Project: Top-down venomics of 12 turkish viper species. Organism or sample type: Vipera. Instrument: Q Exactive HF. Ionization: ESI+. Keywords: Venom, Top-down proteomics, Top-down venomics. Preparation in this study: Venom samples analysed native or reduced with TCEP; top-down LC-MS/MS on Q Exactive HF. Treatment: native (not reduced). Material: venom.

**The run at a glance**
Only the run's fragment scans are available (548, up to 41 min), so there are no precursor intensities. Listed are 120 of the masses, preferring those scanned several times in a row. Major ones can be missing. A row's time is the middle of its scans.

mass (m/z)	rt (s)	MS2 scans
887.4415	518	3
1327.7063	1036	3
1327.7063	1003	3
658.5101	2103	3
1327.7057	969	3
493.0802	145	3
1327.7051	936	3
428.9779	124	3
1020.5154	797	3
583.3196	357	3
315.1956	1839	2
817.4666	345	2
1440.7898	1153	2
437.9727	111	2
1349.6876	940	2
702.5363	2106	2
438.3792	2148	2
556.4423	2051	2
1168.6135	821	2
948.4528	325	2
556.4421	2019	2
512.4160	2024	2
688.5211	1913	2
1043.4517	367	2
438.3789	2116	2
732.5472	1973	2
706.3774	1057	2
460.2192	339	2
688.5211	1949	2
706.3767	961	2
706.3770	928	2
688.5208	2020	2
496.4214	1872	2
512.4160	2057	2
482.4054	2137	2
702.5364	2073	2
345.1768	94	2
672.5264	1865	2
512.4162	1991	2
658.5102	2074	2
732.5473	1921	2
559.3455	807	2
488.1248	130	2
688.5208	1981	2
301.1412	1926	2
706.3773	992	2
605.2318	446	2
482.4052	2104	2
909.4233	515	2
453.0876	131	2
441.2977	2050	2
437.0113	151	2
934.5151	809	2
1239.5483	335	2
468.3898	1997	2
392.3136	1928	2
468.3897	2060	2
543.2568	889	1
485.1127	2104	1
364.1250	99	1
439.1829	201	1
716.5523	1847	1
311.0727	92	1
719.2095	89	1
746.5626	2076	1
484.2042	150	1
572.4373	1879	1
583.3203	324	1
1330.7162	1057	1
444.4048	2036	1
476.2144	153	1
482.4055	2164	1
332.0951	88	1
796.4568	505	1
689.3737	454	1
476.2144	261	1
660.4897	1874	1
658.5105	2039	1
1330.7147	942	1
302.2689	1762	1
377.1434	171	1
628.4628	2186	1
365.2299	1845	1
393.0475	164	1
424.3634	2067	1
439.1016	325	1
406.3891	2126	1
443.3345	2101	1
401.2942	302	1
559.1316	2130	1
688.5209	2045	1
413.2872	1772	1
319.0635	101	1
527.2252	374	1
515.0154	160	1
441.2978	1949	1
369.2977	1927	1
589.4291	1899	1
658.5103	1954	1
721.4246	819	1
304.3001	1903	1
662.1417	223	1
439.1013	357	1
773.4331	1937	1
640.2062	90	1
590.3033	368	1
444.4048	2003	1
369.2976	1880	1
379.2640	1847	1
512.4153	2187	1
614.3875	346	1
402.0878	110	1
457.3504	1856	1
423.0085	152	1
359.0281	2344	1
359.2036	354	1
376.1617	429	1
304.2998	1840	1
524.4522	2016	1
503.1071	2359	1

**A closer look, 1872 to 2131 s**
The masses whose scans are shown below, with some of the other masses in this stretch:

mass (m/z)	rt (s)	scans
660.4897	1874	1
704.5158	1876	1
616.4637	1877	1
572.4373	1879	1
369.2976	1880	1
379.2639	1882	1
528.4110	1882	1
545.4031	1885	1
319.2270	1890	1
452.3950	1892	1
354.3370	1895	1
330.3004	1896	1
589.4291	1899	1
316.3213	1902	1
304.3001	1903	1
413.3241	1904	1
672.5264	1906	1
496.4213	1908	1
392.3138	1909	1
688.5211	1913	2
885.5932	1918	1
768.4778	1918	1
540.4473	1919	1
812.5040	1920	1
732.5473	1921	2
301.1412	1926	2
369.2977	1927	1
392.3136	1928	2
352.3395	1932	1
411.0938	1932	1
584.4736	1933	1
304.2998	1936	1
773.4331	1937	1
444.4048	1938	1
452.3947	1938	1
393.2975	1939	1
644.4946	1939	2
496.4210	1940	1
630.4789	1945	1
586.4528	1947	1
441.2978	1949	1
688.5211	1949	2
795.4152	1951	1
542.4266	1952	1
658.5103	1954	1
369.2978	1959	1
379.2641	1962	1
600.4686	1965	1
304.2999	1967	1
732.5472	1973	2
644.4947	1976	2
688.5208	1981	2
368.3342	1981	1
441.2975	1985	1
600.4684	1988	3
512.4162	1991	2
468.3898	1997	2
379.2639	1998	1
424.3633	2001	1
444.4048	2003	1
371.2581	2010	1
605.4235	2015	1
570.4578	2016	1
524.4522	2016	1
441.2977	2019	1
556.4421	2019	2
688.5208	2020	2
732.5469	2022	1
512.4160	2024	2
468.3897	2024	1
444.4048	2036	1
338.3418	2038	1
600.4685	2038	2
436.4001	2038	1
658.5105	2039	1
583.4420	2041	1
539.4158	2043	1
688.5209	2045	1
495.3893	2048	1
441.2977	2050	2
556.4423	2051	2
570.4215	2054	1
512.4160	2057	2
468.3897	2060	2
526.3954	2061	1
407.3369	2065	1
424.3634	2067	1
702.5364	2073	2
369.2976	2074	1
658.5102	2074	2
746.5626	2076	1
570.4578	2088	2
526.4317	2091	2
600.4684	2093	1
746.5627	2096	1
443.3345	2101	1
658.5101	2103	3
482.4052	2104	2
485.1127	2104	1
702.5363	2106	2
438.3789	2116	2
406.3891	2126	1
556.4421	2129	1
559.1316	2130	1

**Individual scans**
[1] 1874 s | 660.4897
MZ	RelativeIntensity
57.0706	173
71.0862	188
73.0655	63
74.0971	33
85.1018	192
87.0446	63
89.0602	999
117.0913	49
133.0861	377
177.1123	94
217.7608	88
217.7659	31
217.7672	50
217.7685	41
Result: Tentatively CCCCCCCCCCOCCOCCOCCOCCOCCOCCOCCOCCOCCOCCOCCO or a related isomer (C32H66O12, [M+NH4]+). Estimated probability 0.60. Likely class: Organooxygen compounds.
Fragment ions:
  177.1123: C8H17O4+
  133.0861: C6H13O3+
  117.0913: C6H13O2+
  89.0602: C4H9O2+
  87.0446: C4H7O2+
  85.1018: C6H13+
  73.0655: C4H9O+
  71.0862: C5H11+
  57.0706: C4H9+

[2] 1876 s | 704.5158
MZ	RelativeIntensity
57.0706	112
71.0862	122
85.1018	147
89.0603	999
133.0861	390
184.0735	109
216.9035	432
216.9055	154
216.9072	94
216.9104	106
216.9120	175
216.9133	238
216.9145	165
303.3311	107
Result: Ion C34H74NO13+, likely [M+NH4]+ of C34H70O13; structure open. Estimated probability 0.75.
Possible structures for C34H70O13 [M+NH4]+ (probability):
  CCCCCCCCCCOCCOCCOCCOCCOCCOCCOCCOCCOCCOCCOCCOCCO (0.38)
  CCCCCCOCCOCCOCCOCCOCCOCCOCCOCCOCCOCCOCCOCCOCCCC (0.03)
  none of these (0.59)
Fragment ions:
  133.0861: C6H13O3+
  89.0603: C4H9O2+
  85.1018: C6H13+
  71.0862: C5H11+
  57.0706: C4H9+

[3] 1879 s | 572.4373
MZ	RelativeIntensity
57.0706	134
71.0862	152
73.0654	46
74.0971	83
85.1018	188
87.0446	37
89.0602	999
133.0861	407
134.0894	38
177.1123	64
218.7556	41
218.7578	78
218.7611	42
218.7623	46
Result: The ion is C28H62NO10+. Estimated probability 1.00. Likely class: Organooxygen compounds.
Fragment ions:
  177.1123: C8H17O4+
  133.0861: C6H13O3+
  89.0602: C4H9O2+
  85.1018: C6H13+
  73.0654: C4H9O+
  71.0862: C5H11+
  57.0706: C4H9+

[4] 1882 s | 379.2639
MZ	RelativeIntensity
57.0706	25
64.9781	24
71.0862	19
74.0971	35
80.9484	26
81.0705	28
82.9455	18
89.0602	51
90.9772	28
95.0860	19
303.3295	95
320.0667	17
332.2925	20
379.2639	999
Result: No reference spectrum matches. No formula scored well. By mass alone: 95.0860 C7H11+, 89.0602 C4H9O2+, 81.0705 C6H9+, 74.0971 C4H12N+, 71.0862 C5H11+, 57.0706 C4H9+. Often a marker: 89.0602 (polyethylene glycol unit); isomers are possible.

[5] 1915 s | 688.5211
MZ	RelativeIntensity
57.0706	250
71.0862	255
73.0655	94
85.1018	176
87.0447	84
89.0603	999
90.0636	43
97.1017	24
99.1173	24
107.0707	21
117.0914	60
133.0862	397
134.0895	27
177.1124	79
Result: Ion C34H74NO12+, likely [M+NH4]+ of C34H70O12; structure open. Estimated probability 0.96. Likely class: Organooxygen compounds.
Possible structures for C34H70O12 [M+NH4]+ (probability):
  CCCCCCCCCCCCOCCOCCOCCOCCOCCOCCOCCOCCOCCOCCOCCO (0.52)
  none of these (0.48)
Fragment ions:
  177.1124: C8H17O4+
  133.0862: C6H13O3+
  117.0914: C6H13O2+
  89.0603: C4H9O2+
  87.0447: C4H7O2+
  85.1018: C6H13+
  73.0655: C4H9O+
  71.0862: C5H11+
  57.0706: C4H9+

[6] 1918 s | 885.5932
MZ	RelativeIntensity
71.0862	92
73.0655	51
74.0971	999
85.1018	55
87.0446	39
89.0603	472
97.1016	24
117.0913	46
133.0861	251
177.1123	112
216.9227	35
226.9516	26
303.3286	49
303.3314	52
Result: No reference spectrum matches. No formula scored well. By mass alone: 133.0861 C6H13O3+, 89.0603 C4H9O2+, 85.1018 C6H13+, 74.0971 C4H12N+, 73.0655 C4H9O+, 71.0862 C5H11+. Often a marker: 133.0861 (polyethylene glycol unit), 89.0603 (polyethylene glycol unit); isomers are possible.

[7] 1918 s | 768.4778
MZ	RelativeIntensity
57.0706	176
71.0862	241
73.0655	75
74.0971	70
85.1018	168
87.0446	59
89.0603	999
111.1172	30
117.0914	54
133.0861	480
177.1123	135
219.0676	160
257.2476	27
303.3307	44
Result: Tentative composition C34H74NO15S+. Estimated probability 0.58.
Possible structures for C34H70O15S [M+NH4]+ (probability):
  CCCCCCCCCCCCOCCOCCOCCOCCOCCOCCOCCOCCOCCOCCOCCOS(=O)(=O)O (0.49)
  none of these (0.51)
Fragment ions:
  219.0676: C15H9NO+•
  177.1123: C8H17O4+
  133.0861: C6H13O3+
  117.0914: C6H13O2+
  89.0603: C4H9O2+
  87.0446: C4H7O2+
  85.1018: C6H13+
  73.0655: C4H9O+
  71.0862: C5H11+
  57.0706: C4H9+

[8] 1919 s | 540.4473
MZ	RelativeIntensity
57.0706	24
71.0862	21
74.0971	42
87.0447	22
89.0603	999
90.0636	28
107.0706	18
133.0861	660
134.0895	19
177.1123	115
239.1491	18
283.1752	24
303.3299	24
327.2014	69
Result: Tentatively CCCCCCCCCCCCCCOCCOCCOCCOCCOCCOCCOCCO or a related isomer (C28H58O8, [M+NH4]+). Estimated probability 0.59.
Fragment ions:
  327.2014: C14H31O8+

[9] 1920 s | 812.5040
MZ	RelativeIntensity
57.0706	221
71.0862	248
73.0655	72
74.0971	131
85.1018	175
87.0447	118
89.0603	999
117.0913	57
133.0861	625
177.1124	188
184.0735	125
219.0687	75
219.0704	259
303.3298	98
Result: Tentatively CCCCCCCCCCCCOCCOCCOCCOCCOCCOCCOCCOCCOCCOCCOCCOCCOS(=O)(=O)O or a related isomer (C36H74O16S, [M+NH4]+). Estimated probability 0.51.
Fragment ions:
  177.1124: C8H17O4+
  133.0861: C6H13O3+
  117.0913: C6H13O2+
  89.0603: C4H9O2+
  87.0447: C4H7O2+
  85.1018: C6H13+
  73.0655: C4H9O+
  71.0862: C5H11+
  57.0706: C4H9+

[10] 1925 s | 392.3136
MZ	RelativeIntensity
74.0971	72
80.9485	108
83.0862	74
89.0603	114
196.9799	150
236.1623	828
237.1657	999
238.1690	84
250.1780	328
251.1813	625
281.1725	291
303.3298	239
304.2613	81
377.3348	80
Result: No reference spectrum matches. No formula scored well. By mass alone: 89.0603 C4H9O2+, 83.0862 C6H11+, 74.0971 C4H12N+.

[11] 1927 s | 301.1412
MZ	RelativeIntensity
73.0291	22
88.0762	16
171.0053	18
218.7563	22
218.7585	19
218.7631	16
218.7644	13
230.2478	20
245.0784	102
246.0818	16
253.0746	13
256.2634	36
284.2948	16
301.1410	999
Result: Tentatively Dibutyl phthalate, CCCCOC(=O)c1ccccc1C(=O)OCCCC or a related isomer (C16H22O4, [M+Na]+).

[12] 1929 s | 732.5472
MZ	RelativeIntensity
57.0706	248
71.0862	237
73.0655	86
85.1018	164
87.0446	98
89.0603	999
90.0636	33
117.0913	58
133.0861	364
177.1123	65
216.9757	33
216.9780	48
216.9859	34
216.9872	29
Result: Ion C36H78NO13+, likely [M+NH4]+ of C36H74O13; structure open. Estimated probability 0.90.
Fragment ions:
  177.1123: C8H17O4+
  133.0861: C6H13O3+
  117.0913: C6H13O2+
  89.0603: C4H9O2+
  87.0446: C4H7O2+
  85.1018: C6H13+
  73.0655: C4H9O+
  71.0862: C5H11+
  57.0706: C4H9+

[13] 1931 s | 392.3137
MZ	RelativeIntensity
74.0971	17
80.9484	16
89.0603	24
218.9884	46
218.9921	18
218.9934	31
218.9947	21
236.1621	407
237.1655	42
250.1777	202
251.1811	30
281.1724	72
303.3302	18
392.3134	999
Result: Tentative composition C22H43NNaO3+. Estimated probability 0.52.
Fragment ions:
  392.3134: C22H43NNaO3+ precursor
  250.1777: C13H25NNaO2+
  236.1621: C12H23NNaO2+
  74.0971: C4H12N+

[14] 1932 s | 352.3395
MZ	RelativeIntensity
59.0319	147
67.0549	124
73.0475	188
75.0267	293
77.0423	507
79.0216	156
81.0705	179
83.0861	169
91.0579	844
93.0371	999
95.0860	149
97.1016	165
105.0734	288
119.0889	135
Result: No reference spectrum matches. No formula scored well. By mass alone: 97.1016 C7H13+, 95.0860 C7H11+, 83.0861 C6H11+, 81.0705 C6H9+, 67.0549 C5H7+.

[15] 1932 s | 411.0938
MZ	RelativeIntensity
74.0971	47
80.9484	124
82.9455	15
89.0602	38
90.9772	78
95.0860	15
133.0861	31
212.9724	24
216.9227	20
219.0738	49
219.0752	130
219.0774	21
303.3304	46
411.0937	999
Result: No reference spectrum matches. No formula scored well. By mass alone: 133.0861 C6H13O3+, 95.0860 C7H11+, 89.0602 C4H9O2+, 74.0971 C4H12N+. Often a marker: 133.0861 (polyethylene glycol unit), 89.0602 (polyethylene glycol unit); isomers are possible.

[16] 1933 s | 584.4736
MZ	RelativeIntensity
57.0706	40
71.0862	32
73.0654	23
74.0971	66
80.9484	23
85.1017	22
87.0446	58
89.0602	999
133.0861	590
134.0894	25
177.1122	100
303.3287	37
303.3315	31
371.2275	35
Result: Tentatively CCCCCCCCCCCCCCOCCOCCOCCOCCOCCOCCOCCOCCO or a related isomer (C30H62O9, [M+NH4]+). Estimated probability 0.59. Likely class: Organooxygen compounds.
Fragment ions:
  177.1122: C8H17O4+
  133.0861: C6H13O3+
  89.0602: C4H9O2+
  87.0446: C4H7O2+
  57.0706: C4H9+

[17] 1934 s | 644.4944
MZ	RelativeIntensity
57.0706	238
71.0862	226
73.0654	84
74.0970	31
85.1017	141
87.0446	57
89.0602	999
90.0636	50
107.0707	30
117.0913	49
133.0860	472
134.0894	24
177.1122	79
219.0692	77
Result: Tentatively CCCCCCCCCCCCOCCOCCOCCOCCOCCOCCOCCOCCOCCOCCO or a related isomer (C32H66O11, [M+NH4]+). Estimated probability 0.52.
Possible structures for C32H66O11 [M+NH4]+ (probability):
  CCCCCCCCCCCCOCCOCCOCCOCCOCCOCCOCCOCCOCCOCCO (0.34)
  none of these (0.66)
Fragment ions:
  177.1122: C8H17O4+
  133.0860: C6H13O3+
  117.0913: C6H13O2+
  89.0602: C4H9O2+
  87.0446: C4H7O2+
  85.1017: C6H13+
  73.0654: C4H9O+
  71.0862: C5H11+
  57.0706: C4H9+

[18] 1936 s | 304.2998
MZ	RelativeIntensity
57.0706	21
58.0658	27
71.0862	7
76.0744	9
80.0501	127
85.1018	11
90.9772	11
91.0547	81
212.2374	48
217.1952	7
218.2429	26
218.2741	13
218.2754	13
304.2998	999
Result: Tentatively Benzododecinium, CCCCCCCCCCCC[N+](C)(C)Cc1ccccc1 or a related isomer (C21H38N, [M]+). Estimated probability 0.55.
Fragment ions:
  304.2998: C21H38N+ precursor
  217.1952: C16H25+
  212.2374: C14H30N+
  91.0547: C7H7+
  85.1018: C6H13+
  80.0501: C5H6N+
  71.0862: C5H11+
  58.0658: C3H8N+
  57.0706: C4H9+

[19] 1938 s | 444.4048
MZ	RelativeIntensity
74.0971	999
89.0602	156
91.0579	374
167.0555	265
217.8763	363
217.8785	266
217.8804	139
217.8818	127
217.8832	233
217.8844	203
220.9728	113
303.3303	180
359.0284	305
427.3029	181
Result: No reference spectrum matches. No formula scored well. By mass alone: 89.0602 C4H9O2+, 74.0971 C4H12N+. Often a marker: 89.0602 (polyethylene glycol unit); isomers are possible.

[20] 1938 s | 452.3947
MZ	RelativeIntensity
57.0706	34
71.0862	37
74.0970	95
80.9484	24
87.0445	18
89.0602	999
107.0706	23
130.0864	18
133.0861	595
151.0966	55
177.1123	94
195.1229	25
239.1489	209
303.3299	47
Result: Tentatively CCCCCCCCCCCCCCOCCOCCOCCOCCOCCO or a related isomer (C24H50O6, [M+NH4]+). Estimated probability 0.52.
Possible structures for C24H50O6 [M+NH4]+ (probability):
  CCCCCCCCCCCCCCOCCOCCOCCOCCOCCO (0.43)
  none of these (0.57)
Fragment ions:
  239.1489: C10H23O6+
  151.0966: C6H15O4+

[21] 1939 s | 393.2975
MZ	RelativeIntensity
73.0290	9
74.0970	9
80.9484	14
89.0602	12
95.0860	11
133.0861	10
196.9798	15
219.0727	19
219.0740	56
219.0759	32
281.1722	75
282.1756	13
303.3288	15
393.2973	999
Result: Tentative composition C22H42NaO4+. This spectrum alone may not be enough to confirm it.

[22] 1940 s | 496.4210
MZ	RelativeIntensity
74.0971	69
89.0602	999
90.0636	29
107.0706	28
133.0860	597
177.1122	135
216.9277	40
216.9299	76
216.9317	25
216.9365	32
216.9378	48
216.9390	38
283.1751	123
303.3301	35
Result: Ion C26H58NO7+, likely [M+NH4]+ of C26H54O7; structure open. Estimated probability 0.88.
Fragment ions:
  283.1751: C12H27O7+

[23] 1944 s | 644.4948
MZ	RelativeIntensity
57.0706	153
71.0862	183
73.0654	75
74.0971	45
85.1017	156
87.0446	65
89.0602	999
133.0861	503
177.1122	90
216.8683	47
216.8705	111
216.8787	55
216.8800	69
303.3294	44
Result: Tentatively CCCCCCCCCCCCOCCOCCOCCOCCOCCOCCOCCOCCOCCOCCO or a related isomer (C32H66O11, [M+NH4]+). Estimated probability 0.52. Likely class: Organooxygen compounds.
Possible structures for C32H66O11 [M+NH4]+ (probability):
  CCCCCCCCCCCCOCCOCCOCCOCCOCCOCCOCCOCCOCCOCCO (0.34)
  none of these (0.66)
Fragment ions:
  177.1122: C8H17O4+
  133.0861: C6H13O3+
  89.0602: C4H9O2+
  87.0446: C4H7O2+
  85.1017: C6H13+
  73.0654: C4H9O+
  71.0862: C5H11+
  57.0706: C4H9+

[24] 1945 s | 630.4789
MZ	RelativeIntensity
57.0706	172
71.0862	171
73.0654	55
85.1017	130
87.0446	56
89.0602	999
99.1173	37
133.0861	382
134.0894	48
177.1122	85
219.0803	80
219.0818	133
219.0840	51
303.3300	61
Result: Tentatively CCCCCCCCCCCOCCOCCOCCOCCOCCOCCOCCOCCOCCOCCO or a related isomer (C31H64O11, [M+NH4]+). Estimated probability 0.58. Likely class: Organooxygen compounds.
Fragment ions:
  177.1122: C8H17O4+
  133.0861: C6H13O3+
  89.0602: C4H9O2+
  87.0446: C4H7O2+
  85.1017: C6H13+
  73.0654: C4H9O+
  71.0862: C5H11+
  57.0706: C4H9+

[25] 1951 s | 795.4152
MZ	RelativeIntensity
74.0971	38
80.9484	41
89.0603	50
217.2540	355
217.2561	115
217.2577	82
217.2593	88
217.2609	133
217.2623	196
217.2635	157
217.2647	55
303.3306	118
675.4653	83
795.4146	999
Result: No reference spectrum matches. No formula scored well. By mass alone: 89.0603 C4H9O2+, 74.0971 C4H12N+.

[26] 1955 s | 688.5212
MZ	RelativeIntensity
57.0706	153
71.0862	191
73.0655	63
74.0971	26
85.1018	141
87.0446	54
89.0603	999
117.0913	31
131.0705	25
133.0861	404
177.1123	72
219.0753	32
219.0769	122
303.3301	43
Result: Ion C34H74NO12+, likely [M+NH4]+ of C34H70O12; structure open. Estimated probability 0.95.
Possible structures for C34H70O12 [M+NH4]+ (probability):
  CCCCCCCCCCCCOCCOCCOCCOCCOCCOCCOCCOCCOCCOCCOCCO (0.51)
  none of these (0.49)
Fragment ions:
  177.1123: C8H17O4+
  133.0861: C6H13O3+
  89.0603: C4H9O2+
  87.0446: C4H7O2+
  85.1018: C6H13+
  73.0655: C4H9O+
  71.0862: C5H11+
  57.0706: C4H9+

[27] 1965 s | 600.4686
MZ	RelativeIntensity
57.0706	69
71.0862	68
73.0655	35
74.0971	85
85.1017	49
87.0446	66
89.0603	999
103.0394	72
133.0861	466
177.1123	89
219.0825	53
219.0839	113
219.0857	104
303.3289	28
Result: The ion is C30H66NO10+. Estimated probability 0.99.
Fragment ions:
  177.1123: C8H17O4+
  133.0861: C6H13O3+
  103.0394: C4H7O3+
  89.0603: C4H9O2+
  87.0446: C4H7O2+
  85.1017: C6H13+
  71.0862: C5H11+
  57.0706: C4H9+

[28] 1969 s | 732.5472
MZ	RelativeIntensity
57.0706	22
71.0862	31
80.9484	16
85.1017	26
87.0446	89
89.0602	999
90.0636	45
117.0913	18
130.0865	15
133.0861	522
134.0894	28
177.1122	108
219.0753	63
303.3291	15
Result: Tentatively CCCCCCCCCCCCOCCOCCOCCOCCOCCOCCOCCOCCOCCOCCOCCOCCO or a related isomer (C36H74O13, [M+NH4]+). Estimated probability 0.52. Likely class: Organooxygen compounds.
Fragment ions:
  177.1122: C8H17O4+
  133.0861: C6H13O3+
  89.0602: C4H9O2+
  87.0446: C4H7O2+

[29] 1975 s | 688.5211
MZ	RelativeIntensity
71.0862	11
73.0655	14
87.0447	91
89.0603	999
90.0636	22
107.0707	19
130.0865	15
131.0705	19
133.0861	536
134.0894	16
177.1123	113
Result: Ion C34H74NO12+, likely [M+NH4]+ of C34H70O12; structure open. Estimated probability 0.87.
Possible structures for C34H70O12 [M+NH4]+ (probability):
  CCCCCCCCCCCCOCCOCCOCCOCCOCCOCCOCCOCCOCCOCCOCCO (0.36)
  CCCCCCCCCCC(C)OCCOCCOCCOCCOCCOCCOCCOCCOCCOCCOCCO (in silico) (0.04)
  none of these (0.60)
Fragment ions:
  177.1123: C8H17O4+
  133.0861: C6H13O3+
  89.0603: C4H9O2+
  87.0447: C4H7O2+

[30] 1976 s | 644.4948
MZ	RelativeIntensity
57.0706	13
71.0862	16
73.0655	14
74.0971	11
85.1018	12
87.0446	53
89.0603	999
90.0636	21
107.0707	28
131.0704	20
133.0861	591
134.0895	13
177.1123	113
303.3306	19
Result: Ion C32H70NO11+, likely [M+NH4]+ of C32H66O11; structure open. Estimated probability 0.88.
Possible structures for C32H66O11 [M+NH4]+ (probability):
  CCCCCCCCCCCCOCCOCCOCCOCCOCCOCCOCCOCCOCCOCCO (0.37)
  CC(C)CC(C)CC(CC(C)C)OCCOCCOCCOCCOCCOCCOCCOCCOCCOCCO (0.06)
  CCCCCCCCCCC(C)OCCOCCOCCOCCOCCOCCOCCOCCOCCOCCO (in silico) (0.04)
  none of these (0.53)
Fragment ions:
  177.1123: C8H17O4+
  133.0861: C6H13O3+
  89.0603: C4H9O2+
  87.0446: C4H7O2+

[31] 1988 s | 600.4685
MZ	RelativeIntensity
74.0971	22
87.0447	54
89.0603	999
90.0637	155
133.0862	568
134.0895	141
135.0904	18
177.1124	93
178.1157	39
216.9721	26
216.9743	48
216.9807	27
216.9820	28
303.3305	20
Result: Likely Polidocanol, CCCCCCCCCCCCOCCOCCOCCOCCOCCOCCOCCOCCOCCO or a close isomer (C30H62O10, [M+NH4]+). Estimated probability 0.82. Likely class: Organooxygen compounds.
Fragment ions:
  177.1124: C8H17O4+
  133.0862: C6H13O3+
  89.0603: C4H9O2+
  87.0447: C4H7O2+

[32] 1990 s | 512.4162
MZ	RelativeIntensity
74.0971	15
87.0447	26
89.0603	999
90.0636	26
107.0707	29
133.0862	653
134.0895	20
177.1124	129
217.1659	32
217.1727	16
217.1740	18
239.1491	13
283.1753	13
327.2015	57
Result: Ion C26H58NO8+, likely [M+NH4]+ of C26H54O8; structure open. Estimated probability 0.96. Likely class: Organooxygen compounds.
Fragment ions:
  327.2015: C14H31O8+
  177.1124: C8H17O4+
  133.0862: C6H13O3+
  89.0603: C4H9O2+

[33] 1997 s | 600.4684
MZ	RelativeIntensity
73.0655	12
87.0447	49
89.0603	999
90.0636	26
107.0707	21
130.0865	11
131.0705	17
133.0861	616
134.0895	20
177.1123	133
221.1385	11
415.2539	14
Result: Likely Polidocanol, CCCCCCCCCCCCOCCOCCOCCOCCOCCOCCOCCOCCOCCO or a close isomer (C30H62O10, [M+NH4]+). Estimated probability 0.86.
Fragment ions:
  177.1123: C8H17O4+
  133.0861: C6H13O3+
  89.0603: C4H9O2+
  87.0447: C4H7O2+

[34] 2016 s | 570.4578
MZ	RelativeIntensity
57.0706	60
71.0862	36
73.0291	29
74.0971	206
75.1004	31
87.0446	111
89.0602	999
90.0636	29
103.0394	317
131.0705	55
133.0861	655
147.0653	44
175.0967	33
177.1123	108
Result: The ion is C29H64NO9+. Estimated probability 0.97.
Fragment ions:
  177.1123: C8H17O4+
  147.0653: C6H11O4+
  133.0861: C6H13O3+
  131.0705: C6H11O3+
  103.0394: C4H7O3+
  89.0602: C4H9O2+
  87.0446: C4H7O2+
  57.0706: C4H9+

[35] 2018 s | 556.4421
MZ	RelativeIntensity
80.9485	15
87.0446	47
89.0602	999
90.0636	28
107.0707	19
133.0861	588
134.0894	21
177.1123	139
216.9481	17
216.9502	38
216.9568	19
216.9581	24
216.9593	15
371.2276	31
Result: Ion C28H62NO9+, likely [M+NH4]+ of C28H58O9; structure open. Estimated probability 0.96.
Possible structures for C28H58O9 [M+NH4]+ (probability):
  Octaethylene glycol monododecyl ether, CCCCCCCCCCCCOCCOCCOCCOCCOCCOCCOCCOCCO (0.61)
  none of these (0.39)
Fragment ions:
  177.1123: C8H17O4+
  133.0861: C6H13O3+
  89.0602: C4H9O2+
  87.0446: C4H7O2+

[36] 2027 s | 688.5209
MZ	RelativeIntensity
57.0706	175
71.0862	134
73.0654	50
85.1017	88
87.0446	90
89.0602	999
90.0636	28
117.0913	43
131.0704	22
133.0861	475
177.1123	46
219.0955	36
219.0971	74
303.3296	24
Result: Ion C34H74NO12+, likely [M+NH4]+ of C34H70O12; structure open. Estimated probability 0.95.
Fragment ions:
  177.1123: C8H17O4+
  133.0861: C6H13O3+
  117.0913: C6H13O2+
  89.0602: C4H9O2+
  87.0446: C4H7O2+
  85.1017: C6H13+
  73.0654: C4H9O+
  71.0862: C5H11+
  57.0706: C4H9+

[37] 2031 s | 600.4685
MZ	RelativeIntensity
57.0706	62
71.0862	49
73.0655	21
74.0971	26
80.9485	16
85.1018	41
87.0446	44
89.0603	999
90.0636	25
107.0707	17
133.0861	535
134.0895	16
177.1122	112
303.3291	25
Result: [M+NH4]+, C30H62O10, CCCCCCCCCCCCOCCOCCOCCOCCOCCOCCOCCOCCOCCO, Polidocanol [level 2] Branching and double-bond position are not determined by this spectrum.
Fragment ions:
  177.1122: C8H17O4+
  133.0861: C6H13O3+
  89.0603: C4H9O2+
  85.1018: C6H13+
  73.0655: C4H9O+
  71.0862: C5H11+
  57.0706: C4H9+

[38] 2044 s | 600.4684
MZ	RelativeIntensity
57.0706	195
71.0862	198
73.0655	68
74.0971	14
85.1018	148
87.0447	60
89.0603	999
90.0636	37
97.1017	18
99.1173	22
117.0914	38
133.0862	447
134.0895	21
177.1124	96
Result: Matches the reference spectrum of Polidocanol. Formula C30H62O10, ion [M+NH4]+, structure O(CCOCCOCCOCCOCCO)CCOCCOCCOCCOCCCCCCCCCCCC. Chain isomers are possible.
Fragment ions:
  177.1124: C8H17O4+
  133.0862: C6H13O3+
  117.0914: C6H13O2+
  99.1173: C7H15+
  97.1017: C7H13+
  89.0603: C4H9O2+
  87.0447: C4H7O2+
  85.1018: C6H13+
  73.0655: C4H9O+
  71.0862: C5H11+
  57.0706: C4H9+

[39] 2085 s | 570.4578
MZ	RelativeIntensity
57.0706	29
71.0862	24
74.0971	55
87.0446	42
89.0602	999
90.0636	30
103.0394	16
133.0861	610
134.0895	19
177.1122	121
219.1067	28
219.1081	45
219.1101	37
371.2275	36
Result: Ion C29H64NO9+, likely [M+NH4]+ of C29H60O9; structure open. Estimated probability 0.95.
Possible structures for C29H60O9 [M+NH4]+ (probability):
  CCCCCCCCCCCC(C)OCCOCCOCCOCCOCCOCCOCCOCCO (0.26)
  CCCCCCCCCCCCCOCCOCCOCCOCCOCCOCCOCCOCCO (0.14)
  CCCCCCCCCCC(CC)OCCOCCOCCOCCOCCOCCOCCOCCO (in silico) (0.04)
  CCCCCCC(CCCCCC)OCCOCCOCCOCCOCCOCCOCCOCCO (in silico) (0.03)
  none of these (0.53)
Fragment ions:
  177.1122: C8H17O4+
  133.0861: C6H13O3+
  89.0602: C4H9O2+
  87.0446: C4H7O2+

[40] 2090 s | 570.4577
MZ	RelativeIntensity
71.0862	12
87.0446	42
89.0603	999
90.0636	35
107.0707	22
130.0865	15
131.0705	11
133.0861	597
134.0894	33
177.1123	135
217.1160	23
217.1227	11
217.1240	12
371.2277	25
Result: Ion C29H64NO9+, likely [M+NH4]+ of C29H60O9; structure open. Estimated probability 0.96.
Possible structures for C29H60O9 [M+NH4]+ (probability):
  CCCCCCCCCCCC(C)OCCOCCOCCOCCOCCOCCOCCOCCO (0.26)
  CCCCCCCCCCCCCOCCOCCOCCOCCOCCOCCOCCOCCO (0.14)
  CCCCCCCCCCC(CC)OCCOCCOCCOCCOCCOCCOCCOCCO (in silico) (0.04)
  CCCCCCC(CCCCCC)OCCOCCOCCOCCOCCOCCOCCOCCO (in silico) (0.03)
  none of these (0.53)
Fragment ions:
  177.1123: C8H17O4+
  133.0861: C6H13O3+
  89.0603: C4H9O2+
  87.0446: C4H7O2+

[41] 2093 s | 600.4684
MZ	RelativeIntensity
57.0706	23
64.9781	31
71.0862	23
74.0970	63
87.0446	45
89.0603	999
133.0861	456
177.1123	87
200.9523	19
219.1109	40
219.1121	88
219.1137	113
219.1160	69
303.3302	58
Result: [M+NH4]+ of C30H62O10: Polidocanol, CCCCCCCCCCCCOCCOCCOCCOCCOCCOCCOCCOCCOCCO, or an isomer much like it. Estimated probability 0.94.
Possible structures for C30H62O10 [M+NH4]+ (probability):
  Polidocanol, CCCCCCCCCCCCOCCOCCOCCOCCOCCOCCOCCOCCOCCO (0.42)
  none of these (0.58)
Fragment ions:
  177.1123: C8H17O4+
  133.0861: C6H13O3+
  89.0603: C4H9O2+
  87.0446: C4H7O2+

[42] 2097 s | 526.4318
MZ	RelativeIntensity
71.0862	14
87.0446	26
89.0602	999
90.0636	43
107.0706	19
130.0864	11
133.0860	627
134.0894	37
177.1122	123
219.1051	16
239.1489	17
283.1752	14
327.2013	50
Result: Ion C27H60NO8+, likely [M+NH4]+ of C27H56O8; structure open. Estimated probability 0.98.
Possible structures for C27H56O8 [M+NH4]+ (probability):
  CCCCCCCCCCCCCOCCOCCOCCOCCOCCOCCOCCO (0.19)
  CCCCCCCCCCCC(C)OCCOCCOCCOCCOCCOCCOCCO (in silico) (0.10)
  none of these (0.71)
Fragment ions:
  327.2013: C14H31O8+

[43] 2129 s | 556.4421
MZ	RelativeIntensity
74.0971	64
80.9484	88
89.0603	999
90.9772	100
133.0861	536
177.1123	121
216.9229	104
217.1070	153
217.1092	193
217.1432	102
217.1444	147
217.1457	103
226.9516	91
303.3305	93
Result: Ion C28H62NO9+, likely [M+NH4]+ of C28H58O9; structure open. Estimated probability 0.89.
Possible structures for C28H58O9 [M+NH4]+ (probability):
  Octaethylene glycol monododecyl ether, CCCCCCCCCCCCOCCOCCOCCOCCOCCOCCOCCOCCO (0.47)
  none of these (0.53)
Fragment ions:
  217.1444: C11H21O4+
  217.1070: C10H17O5+
  177.1123: C8H17O4+
  133.0861: C6H13O3+
  89.0603: C4H9O2+

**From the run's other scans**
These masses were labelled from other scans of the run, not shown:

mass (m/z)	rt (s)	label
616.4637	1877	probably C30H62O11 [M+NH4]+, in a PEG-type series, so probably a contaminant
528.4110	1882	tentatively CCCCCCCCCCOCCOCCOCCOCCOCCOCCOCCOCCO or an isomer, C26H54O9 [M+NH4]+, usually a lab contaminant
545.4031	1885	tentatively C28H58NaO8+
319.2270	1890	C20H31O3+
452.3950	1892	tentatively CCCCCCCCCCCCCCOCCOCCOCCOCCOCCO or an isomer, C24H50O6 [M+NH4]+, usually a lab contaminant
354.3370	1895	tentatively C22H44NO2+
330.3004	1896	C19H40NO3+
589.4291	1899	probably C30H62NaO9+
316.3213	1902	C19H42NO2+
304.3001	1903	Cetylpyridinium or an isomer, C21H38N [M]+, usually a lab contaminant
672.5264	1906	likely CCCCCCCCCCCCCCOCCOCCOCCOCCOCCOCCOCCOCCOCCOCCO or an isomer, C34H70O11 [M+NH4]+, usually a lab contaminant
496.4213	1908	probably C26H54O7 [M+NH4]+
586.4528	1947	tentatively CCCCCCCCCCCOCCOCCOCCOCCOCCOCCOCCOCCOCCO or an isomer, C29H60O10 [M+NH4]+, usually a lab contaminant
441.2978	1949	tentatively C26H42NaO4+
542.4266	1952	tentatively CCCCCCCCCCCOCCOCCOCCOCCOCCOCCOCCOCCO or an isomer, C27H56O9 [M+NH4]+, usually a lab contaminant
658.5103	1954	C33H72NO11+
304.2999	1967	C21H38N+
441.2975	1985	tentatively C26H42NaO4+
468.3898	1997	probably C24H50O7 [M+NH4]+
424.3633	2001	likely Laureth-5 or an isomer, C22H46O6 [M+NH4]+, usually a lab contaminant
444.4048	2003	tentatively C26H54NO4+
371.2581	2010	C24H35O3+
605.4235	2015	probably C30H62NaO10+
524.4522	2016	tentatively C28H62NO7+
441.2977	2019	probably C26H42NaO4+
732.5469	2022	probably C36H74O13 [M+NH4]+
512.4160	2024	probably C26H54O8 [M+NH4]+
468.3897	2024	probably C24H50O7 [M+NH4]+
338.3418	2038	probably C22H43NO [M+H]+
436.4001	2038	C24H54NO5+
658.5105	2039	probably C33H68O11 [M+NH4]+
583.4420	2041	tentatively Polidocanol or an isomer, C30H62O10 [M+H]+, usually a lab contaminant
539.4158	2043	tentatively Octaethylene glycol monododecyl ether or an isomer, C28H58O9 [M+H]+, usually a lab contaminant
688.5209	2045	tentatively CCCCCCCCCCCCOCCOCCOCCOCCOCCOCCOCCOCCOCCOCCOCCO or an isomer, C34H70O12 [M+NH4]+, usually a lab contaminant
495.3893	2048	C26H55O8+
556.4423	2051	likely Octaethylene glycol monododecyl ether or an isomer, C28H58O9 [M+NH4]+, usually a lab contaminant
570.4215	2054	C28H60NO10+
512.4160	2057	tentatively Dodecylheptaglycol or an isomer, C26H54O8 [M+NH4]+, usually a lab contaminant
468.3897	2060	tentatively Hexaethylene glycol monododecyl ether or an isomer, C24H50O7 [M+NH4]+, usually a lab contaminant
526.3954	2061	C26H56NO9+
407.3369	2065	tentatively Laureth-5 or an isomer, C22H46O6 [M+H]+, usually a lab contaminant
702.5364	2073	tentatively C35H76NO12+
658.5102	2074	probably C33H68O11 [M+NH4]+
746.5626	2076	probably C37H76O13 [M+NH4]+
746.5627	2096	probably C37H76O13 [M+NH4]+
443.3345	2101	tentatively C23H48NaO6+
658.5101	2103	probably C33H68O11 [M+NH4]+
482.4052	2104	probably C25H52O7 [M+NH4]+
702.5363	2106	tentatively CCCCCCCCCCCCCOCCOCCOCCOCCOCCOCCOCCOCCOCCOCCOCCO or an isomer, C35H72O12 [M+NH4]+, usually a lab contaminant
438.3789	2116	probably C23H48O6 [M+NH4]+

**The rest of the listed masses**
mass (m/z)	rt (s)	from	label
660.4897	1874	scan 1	tentatively CCCCCCCCCCOCCOCCOCCOCCOCCOCCOCCOCCOCCOCCOCCO or an isomer, C32H66O12 [M+NH4]+, usually a lab contaminant
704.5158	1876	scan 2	probably C34H70O13 [M+NH4]+, in a PEG-type series, so probably a contaminant
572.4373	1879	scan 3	C28H62NO10+, in a PEG-type series, so probably a contaminant
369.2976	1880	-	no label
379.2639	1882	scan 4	no label
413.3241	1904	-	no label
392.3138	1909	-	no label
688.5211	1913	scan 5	probably C34H70O12 [M+NH4]+
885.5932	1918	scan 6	no label
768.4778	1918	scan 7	tentatively C34H74NO15S+
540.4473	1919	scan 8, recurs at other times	tentatively CCCCCCCCCCCCCCOCCOCCOCCOCCOCCOCCOCCO or an isomer, C28H58O8 [M+NH4]+, usually a lab contaminant (perhaps background, or a peak's tail)
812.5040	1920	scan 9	tentatively CCCCCCCCCCCCOCCOCCOCCOCCOCCOCCOCCOCCOCCOCCOCCOCCOS(=O)(=O)O or an isomer, C36H74O16S [M+NH4]+, usually a lab contaminant
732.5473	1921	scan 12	probably C36H74O13 [M+NH4]+
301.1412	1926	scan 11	tentatively Dibutyl phthalate or an isomer, C16H22O4 [M+Na]+, usually a lab contaminant
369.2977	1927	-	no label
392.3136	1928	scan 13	tentatively C22H43NNaO3+
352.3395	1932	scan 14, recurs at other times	no label (perhaps background, or a peak's tail)
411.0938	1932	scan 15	no label
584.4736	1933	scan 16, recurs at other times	tentatively CCCCCCCCCCCCCCOCCOCCOCCOCCOCCOCCOCCOCCO or an isomer, C30H62O9 [M+NH4]+, usually a lab contaminant (perhaps background, or a peak's tail)
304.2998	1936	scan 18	tentatively Benzododecinium or an isomer, C21H38N [M]+, usually a lab contaminant
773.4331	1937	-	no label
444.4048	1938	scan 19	no label
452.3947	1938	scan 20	tentatively CCCCCCCCCCCCCCOCCOCCOCCOCCOCCO or an isomer, C24H50O6 [M+NH4]+, usually a lab contaminant
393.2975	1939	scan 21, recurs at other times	tentatively C22H42NaO4+ (perhaps background, or a peak's tail)
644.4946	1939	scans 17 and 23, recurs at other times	tentatively CCCCCCCCCCCCOCCOCCOCCOCCOCCOCCOCCOCCOCCOCCO or an isomer, C32H66O11 [M+NH4]+, usually a lab contaminant (perhaps background, or a peak's tail)
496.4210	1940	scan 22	probably C26H54O7 [M+NH4]+
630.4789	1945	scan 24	tentatively CCCCCCCCCCCOCCOCCOCCOCCOCCOCCOCCOCCOCCOCCO or an isomer, C31H64O11 [M+NH4]+, usually a lab contaminant
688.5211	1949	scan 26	probably C34H70O12 [M+NH4]+
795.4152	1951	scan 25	no label
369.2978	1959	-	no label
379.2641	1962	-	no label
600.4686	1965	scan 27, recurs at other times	C30H66NO10+ (perhaps background, or a peak's tail)
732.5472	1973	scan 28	tentatively CCCCCCCCCCCCOCCOCCOCCOCCOCCOCCOCCOCCOCCOCCOCCOCCO or an isomer, C36H74O13 [M+NH4]+, usually a lab contaminant
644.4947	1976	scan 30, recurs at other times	probably C32H66O11 [M+NH4]+ (perhaps background, or a peak's tail)
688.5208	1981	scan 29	probably C34H70O12 [M+NH4]+
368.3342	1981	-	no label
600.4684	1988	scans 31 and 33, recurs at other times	likely Polidocanol or an isomer, C30H62O10 [M+NH4]+, usually a lab contaminant (perhaps background, or a peak's tail)
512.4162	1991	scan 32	probably C26H54O8 [M+NH4]+
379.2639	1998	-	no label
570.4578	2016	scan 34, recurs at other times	C29H64NO9+ (perhaps background, or a peak's tail)
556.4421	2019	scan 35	probably C28H58O9 [M+NH4]+
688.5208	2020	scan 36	probably C34H70O12 [M+NH4]+
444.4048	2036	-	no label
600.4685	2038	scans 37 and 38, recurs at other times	putatively Polidocanol or an isomer, C30H62O10 [M+NH4]+, usually a lab contaminant (perhaps background, or a peak's tail)
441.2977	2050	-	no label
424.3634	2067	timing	probably [M+NH4]+ of the molecule that gives 407.3369 (tentatively Laureth-5 or an isomer), usually a lab contaminant
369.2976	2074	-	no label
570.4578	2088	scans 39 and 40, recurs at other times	probably C29H60O9 [M+NH4]+ (perhaps background, or a peak's tail)
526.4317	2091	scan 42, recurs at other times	probably C27H56O8 [M+NH4]+ (perhaps background, or a peak's tail)
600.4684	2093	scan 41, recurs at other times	Polidocanol or an isomer, C30H62O10 [M+NH4]+, usually a lab contaminant (perhaps background, or a peak's tail)
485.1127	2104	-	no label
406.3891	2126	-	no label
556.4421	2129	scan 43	probably C28H58O9 [M+NH4]+
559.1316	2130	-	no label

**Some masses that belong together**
- At 2065 s, 2 masses probably come from one molecule, tentatively Laureth-5 or an isomer (C22H46O6), usually a lab contaminant: 407.3369 [M+H]+ and 424.3634 [M+NH4]+.